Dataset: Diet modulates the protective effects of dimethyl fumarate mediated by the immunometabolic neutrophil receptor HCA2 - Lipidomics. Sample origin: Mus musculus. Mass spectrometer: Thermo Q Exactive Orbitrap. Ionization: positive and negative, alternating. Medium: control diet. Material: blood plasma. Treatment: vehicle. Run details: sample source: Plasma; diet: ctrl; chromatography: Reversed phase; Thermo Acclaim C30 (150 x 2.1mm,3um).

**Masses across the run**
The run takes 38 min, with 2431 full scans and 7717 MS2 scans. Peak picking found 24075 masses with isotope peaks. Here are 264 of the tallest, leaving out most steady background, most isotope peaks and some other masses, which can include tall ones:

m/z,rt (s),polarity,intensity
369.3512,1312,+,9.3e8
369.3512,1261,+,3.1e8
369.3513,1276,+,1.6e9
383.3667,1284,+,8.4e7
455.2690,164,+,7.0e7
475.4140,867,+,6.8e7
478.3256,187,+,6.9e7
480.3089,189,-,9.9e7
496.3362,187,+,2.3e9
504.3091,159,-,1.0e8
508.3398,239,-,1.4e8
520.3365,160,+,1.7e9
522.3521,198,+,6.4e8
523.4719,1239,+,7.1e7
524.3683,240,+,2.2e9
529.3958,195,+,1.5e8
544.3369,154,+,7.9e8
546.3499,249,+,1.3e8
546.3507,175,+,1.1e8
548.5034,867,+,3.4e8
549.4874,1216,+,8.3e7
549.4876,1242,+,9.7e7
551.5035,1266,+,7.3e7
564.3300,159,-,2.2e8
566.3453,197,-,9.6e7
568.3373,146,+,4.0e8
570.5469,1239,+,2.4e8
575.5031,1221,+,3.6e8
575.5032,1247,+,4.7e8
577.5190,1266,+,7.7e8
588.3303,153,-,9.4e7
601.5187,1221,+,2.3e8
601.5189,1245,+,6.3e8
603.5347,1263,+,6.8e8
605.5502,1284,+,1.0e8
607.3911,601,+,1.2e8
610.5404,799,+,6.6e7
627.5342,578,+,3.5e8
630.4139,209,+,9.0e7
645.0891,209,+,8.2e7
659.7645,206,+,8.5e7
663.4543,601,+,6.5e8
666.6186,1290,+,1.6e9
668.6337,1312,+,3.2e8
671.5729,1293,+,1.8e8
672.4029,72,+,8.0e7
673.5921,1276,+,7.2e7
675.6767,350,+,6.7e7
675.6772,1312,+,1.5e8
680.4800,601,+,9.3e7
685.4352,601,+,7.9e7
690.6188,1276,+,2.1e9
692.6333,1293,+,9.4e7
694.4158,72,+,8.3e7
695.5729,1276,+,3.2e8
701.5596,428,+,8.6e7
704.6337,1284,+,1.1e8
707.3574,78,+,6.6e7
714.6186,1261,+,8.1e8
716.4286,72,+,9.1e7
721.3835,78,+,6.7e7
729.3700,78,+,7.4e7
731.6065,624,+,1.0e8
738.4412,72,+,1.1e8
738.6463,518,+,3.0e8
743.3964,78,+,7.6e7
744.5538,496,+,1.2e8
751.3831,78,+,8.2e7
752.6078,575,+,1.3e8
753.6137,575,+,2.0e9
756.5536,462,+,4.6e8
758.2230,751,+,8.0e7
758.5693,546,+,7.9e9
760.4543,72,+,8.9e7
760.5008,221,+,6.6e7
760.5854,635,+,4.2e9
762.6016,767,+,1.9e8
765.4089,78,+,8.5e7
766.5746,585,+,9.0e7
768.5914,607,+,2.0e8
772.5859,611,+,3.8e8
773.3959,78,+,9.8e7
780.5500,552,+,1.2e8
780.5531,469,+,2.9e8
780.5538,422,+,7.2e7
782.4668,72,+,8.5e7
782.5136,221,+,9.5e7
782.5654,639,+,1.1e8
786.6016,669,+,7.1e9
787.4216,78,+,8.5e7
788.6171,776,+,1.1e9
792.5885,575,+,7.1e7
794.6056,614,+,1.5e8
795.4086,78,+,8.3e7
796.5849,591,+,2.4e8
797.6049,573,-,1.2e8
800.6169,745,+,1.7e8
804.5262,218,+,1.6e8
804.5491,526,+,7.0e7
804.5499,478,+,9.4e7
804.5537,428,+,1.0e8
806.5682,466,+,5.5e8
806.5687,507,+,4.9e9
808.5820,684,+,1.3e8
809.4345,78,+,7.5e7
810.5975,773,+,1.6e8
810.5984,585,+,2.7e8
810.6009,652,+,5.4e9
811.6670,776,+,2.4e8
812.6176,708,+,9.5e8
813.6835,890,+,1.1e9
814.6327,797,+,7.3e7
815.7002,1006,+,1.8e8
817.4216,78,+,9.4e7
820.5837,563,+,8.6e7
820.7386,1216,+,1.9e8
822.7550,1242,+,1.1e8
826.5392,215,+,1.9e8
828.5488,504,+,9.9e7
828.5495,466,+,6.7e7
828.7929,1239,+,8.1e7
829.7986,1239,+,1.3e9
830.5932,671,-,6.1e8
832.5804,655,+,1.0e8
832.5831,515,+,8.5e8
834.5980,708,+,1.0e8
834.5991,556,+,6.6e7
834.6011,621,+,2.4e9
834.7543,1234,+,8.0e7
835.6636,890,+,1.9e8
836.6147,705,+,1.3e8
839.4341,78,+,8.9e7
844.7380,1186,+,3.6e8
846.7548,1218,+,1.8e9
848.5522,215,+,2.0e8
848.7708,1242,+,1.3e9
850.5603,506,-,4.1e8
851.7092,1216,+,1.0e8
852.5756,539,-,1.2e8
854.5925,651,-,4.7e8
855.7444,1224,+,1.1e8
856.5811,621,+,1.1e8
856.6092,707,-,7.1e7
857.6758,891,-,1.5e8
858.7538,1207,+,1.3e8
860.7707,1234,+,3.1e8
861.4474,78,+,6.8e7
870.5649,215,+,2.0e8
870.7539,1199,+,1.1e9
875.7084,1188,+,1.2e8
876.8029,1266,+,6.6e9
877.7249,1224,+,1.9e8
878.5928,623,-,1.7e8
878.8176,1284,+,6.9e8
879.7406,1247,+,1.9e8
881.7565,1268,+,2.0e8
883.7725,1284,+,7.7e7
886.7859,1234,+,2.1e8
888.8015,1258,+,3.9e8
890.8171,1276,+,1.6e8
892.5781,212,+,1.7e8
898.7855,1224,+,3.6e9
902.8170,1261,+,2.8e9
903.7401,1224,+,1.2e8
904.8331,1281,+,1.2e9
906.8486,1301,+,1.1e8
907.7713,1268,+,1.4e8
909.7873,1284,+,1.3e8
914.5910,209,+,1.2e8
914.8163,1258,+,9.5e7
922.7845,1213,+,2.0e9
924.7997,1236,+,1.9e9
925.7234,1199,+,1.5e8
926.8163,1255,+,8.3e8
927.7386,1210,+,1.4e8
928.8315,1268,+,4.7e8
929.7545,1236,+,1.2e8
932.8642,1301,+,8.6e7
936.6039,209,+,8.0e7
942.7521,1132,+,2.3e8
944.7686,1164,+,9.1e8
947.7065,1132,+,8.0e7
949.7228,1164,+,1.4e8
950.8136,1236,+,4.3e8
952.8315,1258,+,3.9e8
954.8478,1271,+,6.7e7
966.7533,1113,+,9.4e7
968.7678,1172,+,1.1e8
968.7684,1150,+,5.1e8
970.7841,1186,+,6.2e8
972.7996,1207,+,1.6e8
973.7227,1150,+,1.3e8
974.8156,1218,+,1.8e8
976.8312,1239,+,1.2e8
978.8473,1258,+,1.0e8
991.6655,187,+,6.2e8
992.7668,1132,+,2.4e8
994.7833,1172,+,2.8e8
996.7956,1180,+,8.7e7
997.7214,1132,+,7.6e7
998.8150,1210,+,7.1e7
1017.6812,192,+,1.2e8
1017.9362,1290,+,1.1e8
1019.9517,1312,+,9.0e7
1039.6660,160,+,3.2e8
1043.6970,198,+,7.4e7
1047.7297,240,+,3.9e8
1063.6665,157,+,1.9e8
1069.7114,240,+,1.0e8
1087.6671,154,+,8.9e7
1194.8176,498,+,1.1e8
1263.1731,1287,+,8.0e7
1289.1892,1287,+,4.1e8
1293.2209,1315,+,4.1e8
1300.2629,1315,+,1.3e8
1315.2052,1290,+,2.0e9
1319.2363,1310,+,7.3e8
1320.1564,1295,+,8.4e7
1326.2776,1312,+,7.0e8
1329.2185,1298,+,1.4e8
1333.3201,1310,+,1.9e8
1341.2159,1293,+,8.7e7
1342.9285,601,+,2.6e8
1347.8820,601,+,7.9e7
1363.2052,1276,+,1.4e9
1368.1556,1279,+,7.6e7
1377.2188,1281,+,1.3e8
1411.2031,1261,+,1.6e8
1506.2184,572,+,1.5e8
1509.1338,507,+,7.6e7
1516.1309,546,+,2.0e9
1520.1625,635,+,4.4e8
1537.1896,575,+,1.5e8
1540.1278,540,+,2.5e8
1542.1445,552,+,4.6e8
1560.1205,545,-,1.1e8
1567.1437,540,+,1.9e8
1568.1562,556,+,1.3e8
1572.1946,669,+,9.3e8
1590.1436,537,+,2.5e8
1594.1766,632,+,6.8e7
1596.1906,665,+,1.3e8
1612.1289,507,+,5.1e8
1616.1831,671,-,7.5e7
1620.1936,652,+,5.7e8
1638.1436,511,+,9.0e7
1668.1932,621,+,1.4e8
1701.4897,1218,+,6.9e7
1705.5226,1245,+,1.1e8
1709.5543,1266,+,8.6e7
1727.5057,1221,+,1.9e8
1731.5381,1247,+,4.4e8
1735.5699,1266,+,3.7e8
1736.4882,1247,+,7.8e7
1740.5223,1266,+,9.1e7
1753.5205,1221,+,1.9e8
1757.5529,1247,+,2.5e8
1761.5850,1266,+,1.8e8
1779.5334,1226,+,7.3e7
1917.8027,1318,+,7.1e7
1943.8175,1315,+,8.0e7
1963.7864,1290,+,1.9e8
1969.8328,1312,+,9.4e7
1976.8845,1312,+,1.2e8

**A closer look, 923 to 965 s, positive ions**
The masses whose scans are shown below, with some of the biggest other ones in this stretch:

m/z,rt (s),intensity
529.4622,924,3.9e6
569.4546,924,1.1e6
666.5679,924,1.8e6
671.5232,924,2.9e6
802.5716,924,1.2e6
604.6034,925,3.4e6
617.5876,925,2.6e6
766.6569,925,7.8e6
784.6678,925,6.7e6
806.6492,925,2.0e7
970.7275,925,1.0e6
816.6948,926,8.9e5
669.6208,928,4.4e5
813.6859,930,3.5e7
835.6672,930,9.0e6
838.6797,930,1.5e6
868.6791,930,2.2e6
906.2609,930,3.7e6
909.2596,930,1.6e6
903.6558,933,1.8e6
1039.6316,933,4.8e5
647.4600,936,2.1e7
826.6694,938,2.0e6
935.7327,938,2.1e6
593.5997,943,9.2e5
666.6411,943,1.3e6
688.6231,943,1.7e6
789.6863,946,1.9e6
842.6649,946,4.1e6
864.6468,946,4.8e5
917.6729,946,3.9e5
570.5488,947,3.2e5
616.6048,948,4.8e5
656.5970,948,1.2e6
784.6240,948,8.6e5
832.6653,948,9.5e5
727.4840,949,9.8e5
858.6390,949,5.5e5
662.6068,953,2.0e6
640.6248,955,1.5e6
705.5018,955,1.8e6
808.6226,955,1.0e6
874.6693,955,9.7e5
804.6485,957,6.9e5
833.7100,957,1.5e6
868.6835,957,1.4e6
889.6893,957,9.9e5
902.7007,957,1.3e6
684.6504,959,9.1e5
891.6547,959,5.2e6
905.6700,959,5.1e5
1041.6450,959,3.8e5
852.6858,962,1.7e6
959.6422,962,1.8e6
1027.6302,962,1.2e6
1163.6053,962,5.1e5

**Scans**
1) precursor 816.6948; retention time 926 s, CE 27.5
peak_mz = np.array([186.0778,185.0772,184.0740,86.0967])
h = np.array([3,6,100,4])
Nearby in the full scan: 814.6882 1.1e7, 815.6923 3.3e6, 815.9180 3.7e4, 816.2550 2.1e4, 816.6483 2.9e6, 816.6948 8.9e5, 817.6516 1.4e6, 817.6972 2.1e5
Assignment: A weak lead: SM 41:2;O2, C46H91N2O6P, [M+NH4]+. Another ion of the same compound would help confirm this. Confidence 0.51. The spectrum may be mixed.
Peak formulas, by exact mass:
- 184.0740 C5H15NO4P+

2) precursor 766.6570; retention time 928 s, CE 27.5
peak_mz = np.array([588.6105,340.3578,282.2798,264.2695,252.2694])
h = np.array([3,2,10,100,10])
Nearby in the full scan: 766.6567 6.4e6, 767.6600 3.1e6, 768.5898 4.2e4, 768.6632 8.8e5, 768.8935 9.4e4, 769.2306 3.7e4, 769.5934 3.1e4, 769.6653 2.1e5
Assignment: Likely formula C46H89NO8 ([M+H-H2O]+, ion C46H88NO7+). Confidence 0.99. Likely class: Sphingolipids.
Peak formulas, by exact mass:
- 282.2798 C18H36NO+
- 264.2695 C18H34N+
- 252.2694 C17H34N+

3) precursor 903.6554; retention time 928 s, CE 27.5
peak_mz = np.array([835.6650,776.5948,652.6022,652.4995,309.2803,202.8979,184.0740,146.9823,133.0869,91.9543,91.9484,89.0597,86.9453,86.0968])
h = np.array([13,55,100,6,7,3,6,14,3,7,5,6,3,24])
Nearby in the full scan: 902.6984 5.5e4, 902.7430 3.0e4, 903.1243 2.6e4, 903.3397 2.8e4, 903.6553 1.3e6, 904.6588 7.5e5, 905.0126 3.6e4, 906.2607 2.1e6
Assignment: By mass alone: 89.0597 C4H9O2+, 86.0968 C5H12N+.

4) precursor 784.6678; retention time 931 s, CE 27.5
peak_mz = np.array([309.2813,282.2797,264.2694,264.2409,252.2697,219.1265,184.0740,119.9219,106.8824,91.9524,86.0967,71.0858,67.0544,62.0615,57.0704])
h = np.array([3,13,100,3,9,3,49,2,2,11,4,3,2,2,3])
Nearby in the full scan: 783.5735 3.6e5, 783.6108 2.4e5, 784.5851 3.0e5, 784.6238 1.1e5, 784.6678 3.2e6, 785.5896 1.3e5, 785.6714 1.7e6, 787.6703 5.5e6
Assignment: hexosylceramide; HexCer 18:1;O2/22:0; C46H89NO8; [M+H]+.
Peak formulas, by exact mass:
- 282.2797 C18H36NO+
- 264.2694 C18H34N+
- 252.2697 C17H34N+

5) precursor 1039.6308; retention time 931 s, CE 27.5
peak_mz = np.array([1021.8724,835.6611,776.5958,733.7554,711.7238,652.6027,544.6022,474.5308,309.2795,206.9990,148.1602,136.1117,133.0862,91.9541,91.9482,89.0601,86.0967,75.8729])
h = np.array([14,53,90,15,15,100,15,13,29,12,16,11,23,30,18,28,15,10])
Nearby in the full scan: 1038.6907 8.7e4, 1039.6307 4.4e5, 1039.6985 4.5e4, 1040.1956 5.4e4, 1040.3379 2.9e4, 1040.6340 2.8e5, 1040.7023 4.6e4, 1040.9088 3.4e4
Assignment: By mass alone: 89.0601 C4H9O2+, 86.0967 C5H12N+. Commonly read as 89.0601 (polyethylene glycol unit), though other structures fit.

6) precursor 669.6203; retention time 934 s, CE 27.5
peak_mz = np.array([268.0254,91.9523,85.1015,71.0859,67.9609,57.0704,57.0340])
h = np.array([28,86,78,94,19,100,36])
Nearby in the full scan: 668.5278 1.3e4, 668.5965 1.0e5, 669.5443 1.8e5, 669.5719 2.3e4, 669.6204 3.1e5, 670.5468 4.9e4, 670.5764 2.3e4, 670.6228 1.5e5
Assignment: By mass alone: 85.1015 C6H13+, 71.0859 C5H11+, 57.0704 C4H9+, 57.0340 C3H5O+.

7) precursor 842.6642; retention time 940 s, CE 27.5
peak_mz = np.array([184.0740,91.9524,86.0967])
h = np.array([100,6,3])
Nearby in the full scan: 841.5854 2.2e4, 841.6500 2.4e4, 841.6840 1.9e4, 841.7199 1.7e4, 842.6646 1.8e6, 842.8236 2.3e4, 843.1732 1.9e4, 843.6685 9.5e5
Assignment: Likely formula C48H92NO8P ([M+H]+, ion C48H93NO8P+). Confidence 0.99. Likely class: Glycerophospholipids.
Peak formulas, by exact mass:
- 184.0740 C5H15NO4P+

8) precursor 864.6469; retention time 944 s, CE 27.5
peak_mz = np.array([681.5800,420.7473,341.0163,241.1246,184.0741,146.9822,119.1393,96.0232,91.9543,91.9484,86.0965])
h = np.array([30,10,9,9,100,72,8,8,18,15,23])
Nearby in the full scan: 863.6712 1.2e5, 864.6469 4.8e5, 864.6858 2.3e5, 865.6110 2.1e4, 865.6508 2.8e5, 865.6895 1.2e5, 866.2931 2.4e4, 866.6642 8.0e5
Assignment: Elutes with scan 7, and together they fit one molecule, C48H92NO8P, as [M+H]+ there and [M+Na]+ here. That would make the ion C48H92NNaO8P+.
Peak formulas, by exact mass:
- 241.1246 C16H17O2+
- 146.9822 C2H5NaO4P+
- 86.0965 C5H12N+

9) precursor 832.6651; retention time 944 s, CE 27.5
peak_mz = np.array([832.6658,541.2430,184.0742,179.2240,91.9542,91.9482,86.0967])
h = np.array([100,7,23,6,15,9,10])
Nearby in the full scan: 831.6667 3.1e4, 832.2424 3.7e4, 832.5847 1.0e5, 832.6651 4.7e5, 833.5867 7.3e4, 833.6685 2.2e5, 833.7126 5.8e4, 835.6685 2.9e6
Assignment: Best ion formula, uncertain: C47H93NO8P+. The selected precursor is its M+2 isotope peak.

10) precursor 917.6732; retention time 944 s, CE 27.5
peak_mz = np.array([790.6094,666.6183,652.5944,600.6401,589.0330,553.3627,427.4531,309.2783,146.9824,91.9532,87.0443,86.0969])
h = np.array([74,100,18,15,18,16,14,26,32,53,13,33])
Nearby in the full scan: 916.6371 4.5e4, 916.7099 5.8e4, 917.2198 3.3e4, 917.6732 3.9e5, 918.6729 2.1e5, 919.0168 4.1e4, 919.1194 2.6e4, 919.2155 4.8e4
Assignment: By mass alone: 87.0443 C4H7O2+, 86.0969 C5H12N+. Commonly read as 86.0969 (leucine or isoleucine immonium), though other structures fit.

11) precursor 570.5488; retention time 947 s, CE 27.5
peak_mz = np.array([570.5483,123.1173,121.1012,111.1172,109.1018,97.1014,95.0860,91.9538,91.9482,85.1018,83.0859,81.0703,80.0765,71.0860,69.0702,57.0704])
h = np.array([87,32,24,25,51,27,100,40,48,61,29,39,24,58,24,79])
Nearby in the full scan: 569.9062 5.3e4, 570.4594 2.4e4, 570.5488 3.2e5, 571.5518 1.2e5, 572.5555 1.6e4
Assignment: By mass alone: 123.1173 C9H15+, 111.1172 C8H15+, 109.1018 C8H13+, 97.1014 C7H13+, 95.0860 C7H11+, 85.1018 C6H13+, 83.0859 C6H11+, 81.0703 C6H9+, 71.0860 C5H11+, 69.0702 C5H9+, 57.0704 C4H9+. Candidate ion formulas, none certain: C35H72NO4+ 0.36.

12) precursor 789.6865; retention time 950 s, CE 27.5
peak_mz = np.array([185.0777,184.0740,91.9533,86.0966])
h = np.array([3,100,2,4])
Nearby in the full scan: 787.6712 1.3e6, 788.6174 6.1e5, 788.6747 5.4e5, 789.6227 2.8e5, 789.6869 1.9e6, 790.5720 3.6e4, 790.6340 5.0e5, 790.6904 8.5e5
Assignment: Fragments are those of a sphingomyelin. Mass fits SM 40:0;O2, C45H93N2O6P, as [M+H]+.
Peak formulas, by exact mass:
- 184.0740 C5H15NO4P+

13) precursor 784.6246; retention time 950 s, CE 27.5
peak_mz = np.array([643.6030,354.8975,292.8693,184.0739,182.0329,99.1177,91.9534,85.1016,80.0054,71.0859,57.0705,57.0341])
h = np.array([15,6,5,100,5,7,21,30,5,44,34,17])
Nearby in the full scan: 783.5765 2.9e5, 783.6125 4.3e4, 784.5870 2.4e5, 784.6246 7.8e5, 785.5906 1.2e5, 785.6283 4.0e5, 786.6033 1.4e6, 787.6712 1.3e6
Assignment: The ion is best explained as C45H87NO7P+.
Peak formulas, by exact mass:
- 643.6030 C43H79O3+
- 184.0739 C5H15NO4P+
- 99.1177 C7H15+
- 85.1016 C6H13+
- 71.0859 C5H11+
- 57.0705 C4H9+
- 57.0341 C3H5O+

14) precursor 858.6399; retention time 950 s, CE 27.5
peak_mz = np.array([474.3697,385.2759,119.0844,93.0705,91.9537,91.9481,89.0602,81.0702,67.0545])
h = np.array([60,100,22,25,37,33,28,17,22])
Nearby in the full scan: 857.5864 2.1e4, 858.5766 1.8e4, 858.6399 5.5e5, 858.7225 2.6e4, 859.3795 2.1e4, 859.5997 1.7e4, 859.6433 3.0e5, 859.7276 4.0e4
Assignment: Best ion formula, uncertain: C51H89NO7P+. This scan alone may not settle the call. Confidence 0.75.
Peak formulas, by exact mass:
- 474.3697 C26H53NO4P+
- 93.0705 C7H9+
- 81.0702 C6H9+
- 67.0545 C5H7+

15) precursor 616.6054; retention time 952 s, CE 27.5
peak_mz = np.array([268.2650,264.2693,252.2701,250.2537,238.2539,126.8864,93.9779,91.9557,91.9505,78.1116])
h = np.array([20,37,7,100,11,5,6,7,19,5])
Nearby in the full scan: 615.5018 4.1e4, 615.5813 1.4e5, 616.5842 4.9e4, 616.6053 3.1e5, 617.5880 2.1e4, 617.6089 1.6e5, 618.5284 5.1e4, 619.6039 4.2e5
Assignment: [M+H-H2O]+ of Cer 41:2;O2, C41H79NO3 (rule-based lipid annotation). Only the total of carbons and double bonds is known.
Peak formulas, by exact mass:
- 268.2650 C17H34NO+
- 264.2693 C18H34N+
- 252.2701 C17H34N+
- 250.2537 C17H32N+
- 238.2539 C16H32N+

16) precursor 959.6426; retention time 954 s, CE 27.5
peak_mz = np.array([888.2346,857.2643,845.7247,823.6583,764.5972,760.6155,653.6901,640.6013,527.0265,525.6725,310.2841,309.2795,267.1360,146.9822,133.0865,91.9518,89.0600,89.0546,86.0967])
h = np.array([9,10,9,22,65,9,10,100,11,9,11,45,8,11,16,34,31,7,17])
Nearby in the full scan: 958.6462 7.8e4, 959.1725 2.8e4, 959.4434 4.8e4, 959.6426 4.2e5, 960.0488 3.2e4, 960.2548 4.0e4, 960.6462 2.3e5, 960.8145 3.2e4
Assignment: By mass alone: 89.0600 C4H9O2+, 86.0967 C5H12N+. Commonly read as 89.0600 (polyethylene glycol unit), 86.0967 (leucine or isoleucine immonium), though other structures fit.

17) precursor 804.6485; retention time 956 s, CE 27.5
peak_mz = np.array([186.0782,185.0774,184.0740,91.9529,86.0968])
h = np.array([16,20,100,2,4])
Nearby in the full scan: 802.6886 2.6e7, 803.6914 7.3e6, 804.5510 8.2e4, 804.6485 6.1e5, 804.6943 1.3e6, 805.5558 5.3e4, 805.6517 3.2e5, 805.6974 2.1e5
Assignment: Likely formula C45H90NO8P ([M+H]+, ion C45H91NO8P+). Confidence 0.98. Likely class: Glycerophospholipids.
Peak formulas, by exact mass:
- 184.0740 C5H15NO4P+

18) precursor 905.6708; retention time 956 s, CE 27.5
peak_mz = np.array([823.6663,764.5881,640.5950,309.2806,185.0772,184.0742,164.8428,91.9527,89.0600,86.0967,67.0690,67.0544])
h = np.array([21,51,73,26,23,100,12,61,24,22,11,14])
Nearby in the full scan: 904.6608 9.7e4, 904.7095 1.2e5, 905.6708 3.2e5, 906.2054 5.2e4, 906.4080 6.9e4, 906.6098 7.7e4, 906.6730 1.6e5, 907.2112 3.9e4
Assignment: By mass alone: 89.0600 C4H9O2+, 86.0967 C5H12N+, 67.0544 C5H7+. Commonly read as 89.0600 (polyethylene glycol unit), though other structures fit.

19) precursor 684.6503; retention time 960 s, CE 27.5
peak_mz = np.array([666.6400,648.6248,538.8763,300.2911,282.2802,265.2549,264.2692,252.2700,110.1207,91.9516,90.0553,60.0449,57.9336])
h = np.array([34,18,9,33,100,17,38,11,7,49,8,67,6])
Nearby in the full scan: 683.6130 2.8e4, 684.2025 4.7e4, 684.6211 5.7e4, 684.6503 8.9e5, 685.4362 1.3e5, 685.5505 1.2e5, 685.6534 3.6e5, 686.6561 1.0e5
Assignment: Likely formula C42H85NO5 ([M+H]+, ion C42H86NO5+). Confidence 0.95. Likely class: Sphingolipids.
Peak formulas, by exact mass:
- 666.6400 C42H84NO4+ loss of H2O
- 300.2911 C18H38NO2+
- 282.2802 C18H36NO+
- 265.2549 C18H33O+
- 264.2692 C18H34N+
- 252.2700 C17H34N+
- 90.0553 C3H8NO2+
- 60.0449 C2H6NO+

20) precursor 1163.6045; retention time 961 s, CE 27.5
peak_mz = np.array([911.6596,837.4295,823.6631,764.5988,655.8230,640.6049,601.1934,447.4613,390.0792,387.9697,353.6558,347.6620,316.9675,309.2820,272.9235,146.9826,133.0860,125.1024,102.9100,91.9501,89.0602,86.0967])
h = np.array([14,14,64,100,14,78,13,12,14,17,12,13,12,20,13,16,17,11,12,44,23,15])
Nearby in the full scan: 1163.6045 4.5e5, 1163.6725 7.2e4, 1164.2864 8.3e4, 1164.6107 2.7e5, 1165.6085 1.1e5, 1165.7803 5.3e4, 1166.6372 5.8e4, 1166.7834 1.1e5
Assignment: By mass alone: 89.0602 C4H9O2+, 86.0967 C5H12N+. Commonly read as 89.0602 (polyethylene glycol unit), 86.0967 (leucine or isoleucine immonium), though other structures fit.

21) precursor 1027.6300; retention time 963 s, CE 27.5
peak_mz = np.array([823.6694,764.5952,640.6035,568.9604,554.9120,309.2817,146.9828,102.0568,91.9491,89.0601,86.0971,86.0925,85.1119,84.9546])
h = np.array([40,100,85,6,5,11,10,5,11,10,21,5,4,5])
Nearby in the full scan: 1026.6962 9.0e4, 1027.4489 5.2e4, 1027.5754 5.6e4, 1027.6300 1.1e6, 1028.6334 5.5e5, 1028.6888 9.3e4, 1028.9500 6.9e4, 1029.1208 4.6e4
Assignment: By mass alone: 89.0601 C4H9O2+, 86.0971 C5H12N+. Commonly read as 86.0971 (leucine or isoleucine immonium), though other structures fit.

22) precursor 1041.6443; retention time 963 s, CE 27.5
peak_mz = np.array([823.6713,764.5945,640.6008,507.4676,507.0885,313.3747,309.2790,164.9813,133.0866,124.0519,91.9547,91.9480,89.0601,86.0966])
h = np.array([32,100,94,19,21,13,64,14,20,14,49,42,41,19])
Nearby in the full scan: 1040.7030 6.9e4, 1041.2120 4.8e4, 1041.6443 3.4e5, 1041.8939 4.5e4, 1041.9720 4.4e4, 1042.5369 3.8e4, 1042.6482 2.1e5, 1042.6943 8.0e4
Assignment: By mass alone: 89.0601 C4H9O2+, 86.0966 C5H12N+. Commonly read as 89.0601 (polyethylene glycol unit), 86.0966 (leucine or isoleucine immonium), though other structures fit.

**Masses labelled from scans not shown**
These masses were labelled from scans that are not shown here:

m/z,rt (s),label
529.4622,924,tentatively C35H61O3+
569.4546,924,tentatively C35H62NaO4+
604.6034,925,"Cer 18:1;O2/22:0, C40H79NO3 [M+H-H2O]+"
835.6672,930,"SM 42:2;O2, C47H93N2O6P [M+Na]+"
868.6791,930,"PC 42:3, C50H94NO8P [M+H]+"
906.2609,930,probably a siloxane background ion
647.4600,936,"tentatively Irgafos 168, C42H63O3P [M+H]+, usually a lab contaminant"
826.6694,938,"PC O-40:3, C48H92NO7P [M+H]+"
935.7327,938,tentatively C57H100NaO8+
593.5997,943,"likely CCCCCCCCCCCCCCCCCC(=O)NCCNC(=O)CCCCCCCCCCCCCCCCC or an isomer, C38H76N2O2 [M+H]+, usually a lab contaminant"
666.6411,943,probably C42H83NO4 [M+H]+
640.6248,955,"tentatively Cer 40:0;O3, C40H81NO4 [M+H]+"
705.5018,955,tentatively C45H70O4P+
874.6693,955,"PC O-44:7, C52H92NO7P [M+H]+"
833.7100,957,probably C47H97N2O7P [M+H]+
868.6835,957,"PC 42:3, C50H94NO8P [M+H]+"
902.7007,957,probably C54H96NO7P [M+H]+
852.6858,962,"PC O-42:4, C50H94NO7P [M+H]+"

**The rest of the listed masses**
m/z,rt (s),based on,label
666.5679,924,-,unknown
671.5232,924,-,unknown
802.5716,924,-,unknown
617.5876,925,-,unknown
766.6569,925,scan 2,probably C46H89NO8 [M+H-H2O]+
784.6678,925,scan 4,"HexCer 18:1;O2/22:0, C46H89NO8 [M+H]+"
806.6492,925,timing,probably [M+Na]+ of the molecule that gives 784.6678 (HexCer 18:1;O2/22:0)
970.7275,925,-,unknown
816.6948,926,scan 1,"tentatively SM 41:2;O2, C46H91N2O6P [M+NH4]+ (the spectrum may be mixed)"
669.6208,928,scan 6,unknown
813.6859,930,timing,probably [M+H]+ of the molecule that gives 835.6672 (SM 42:2;O2)
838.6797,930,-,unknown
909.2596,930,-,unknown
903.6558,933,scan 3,unknown
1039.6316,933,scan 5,unknown
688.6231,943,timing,probably [M+Na]+ of the molecule that gives 666.6411 (C42H83NO4)
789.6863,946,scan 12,"SM 40:0;O2, C45H93N2O6P [M+H]+"
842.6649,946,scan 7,probably C48H92NO8P [M+H]+
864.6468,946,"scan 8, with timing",probably [M+Na]+ of the molecule that gives 842.6649 (C48H92NO8P)
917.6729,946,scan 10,unknown
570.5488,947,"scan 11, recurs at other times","unknown (perhaps background, or a peak's tail)"
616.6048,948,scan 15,"Cer 41:2;O2, C41H79NO3 [M+H-H2O]+"
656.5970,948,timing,probably [M+Na]+ of the molecule that gives 616.6048 (Cer 41:2;O2)
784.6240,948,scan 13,C45H87NO7P+
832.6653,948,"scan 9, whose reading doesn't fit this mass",unknown
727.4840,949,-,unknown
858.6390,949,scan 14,tentatively C51H89NO7P+
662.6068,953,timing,probably [M+Na]+ of the molecule that gives 640.6248 (tentatively Cer 40:0;O3)
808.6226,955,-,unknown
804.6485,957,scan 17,probably C45H90NO8P [M+H]+
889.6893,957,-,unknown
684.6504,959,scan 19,probably C42H85NO5 [M+H]+
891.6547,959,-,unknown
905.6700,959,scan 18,unknown
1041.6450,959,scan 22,unknown
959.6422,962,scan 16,unknown
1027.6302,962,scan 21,unknown
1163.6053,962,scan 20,unknown

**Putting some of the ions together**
- At 925 s, 2 masses probably come from one molecule, HexCer 18:1;O2/22:0 (C46H89NO8): 784.6678 [M+H]+ and 806.6492 [M+Na]+.
- At 930 s, 2 masses probably come from one molecule, SM 42:2;O2 (C47H93N2O6P): 835.6672 [M+Na]+ and 813.6859 [M+H]+.
- At 943 s, 2 masses probably come from one molecule, C42H83NO4: 666.6411 [M+H]+ and 688.6231 [M+Na]+.
- At 946 s, 2 masses probably come from one molecule, C48H92NO8P: 842.6649 [M+H]+ and 864.6468 [M+Na]+.
- At 948 s, 2 masses probably come from one molecule, Cer 41:2;O2 (C41H79NO3): 616.6048 [M+H-H2O]+ and 656.5970 [M+Na]+.
- At 955 s, 2 masses probably come from one molecule, tentatively Cer 40:0;O3 (C40H81NO4): 640.6248 [M+H]+ and 662.6068 [M+Na]+.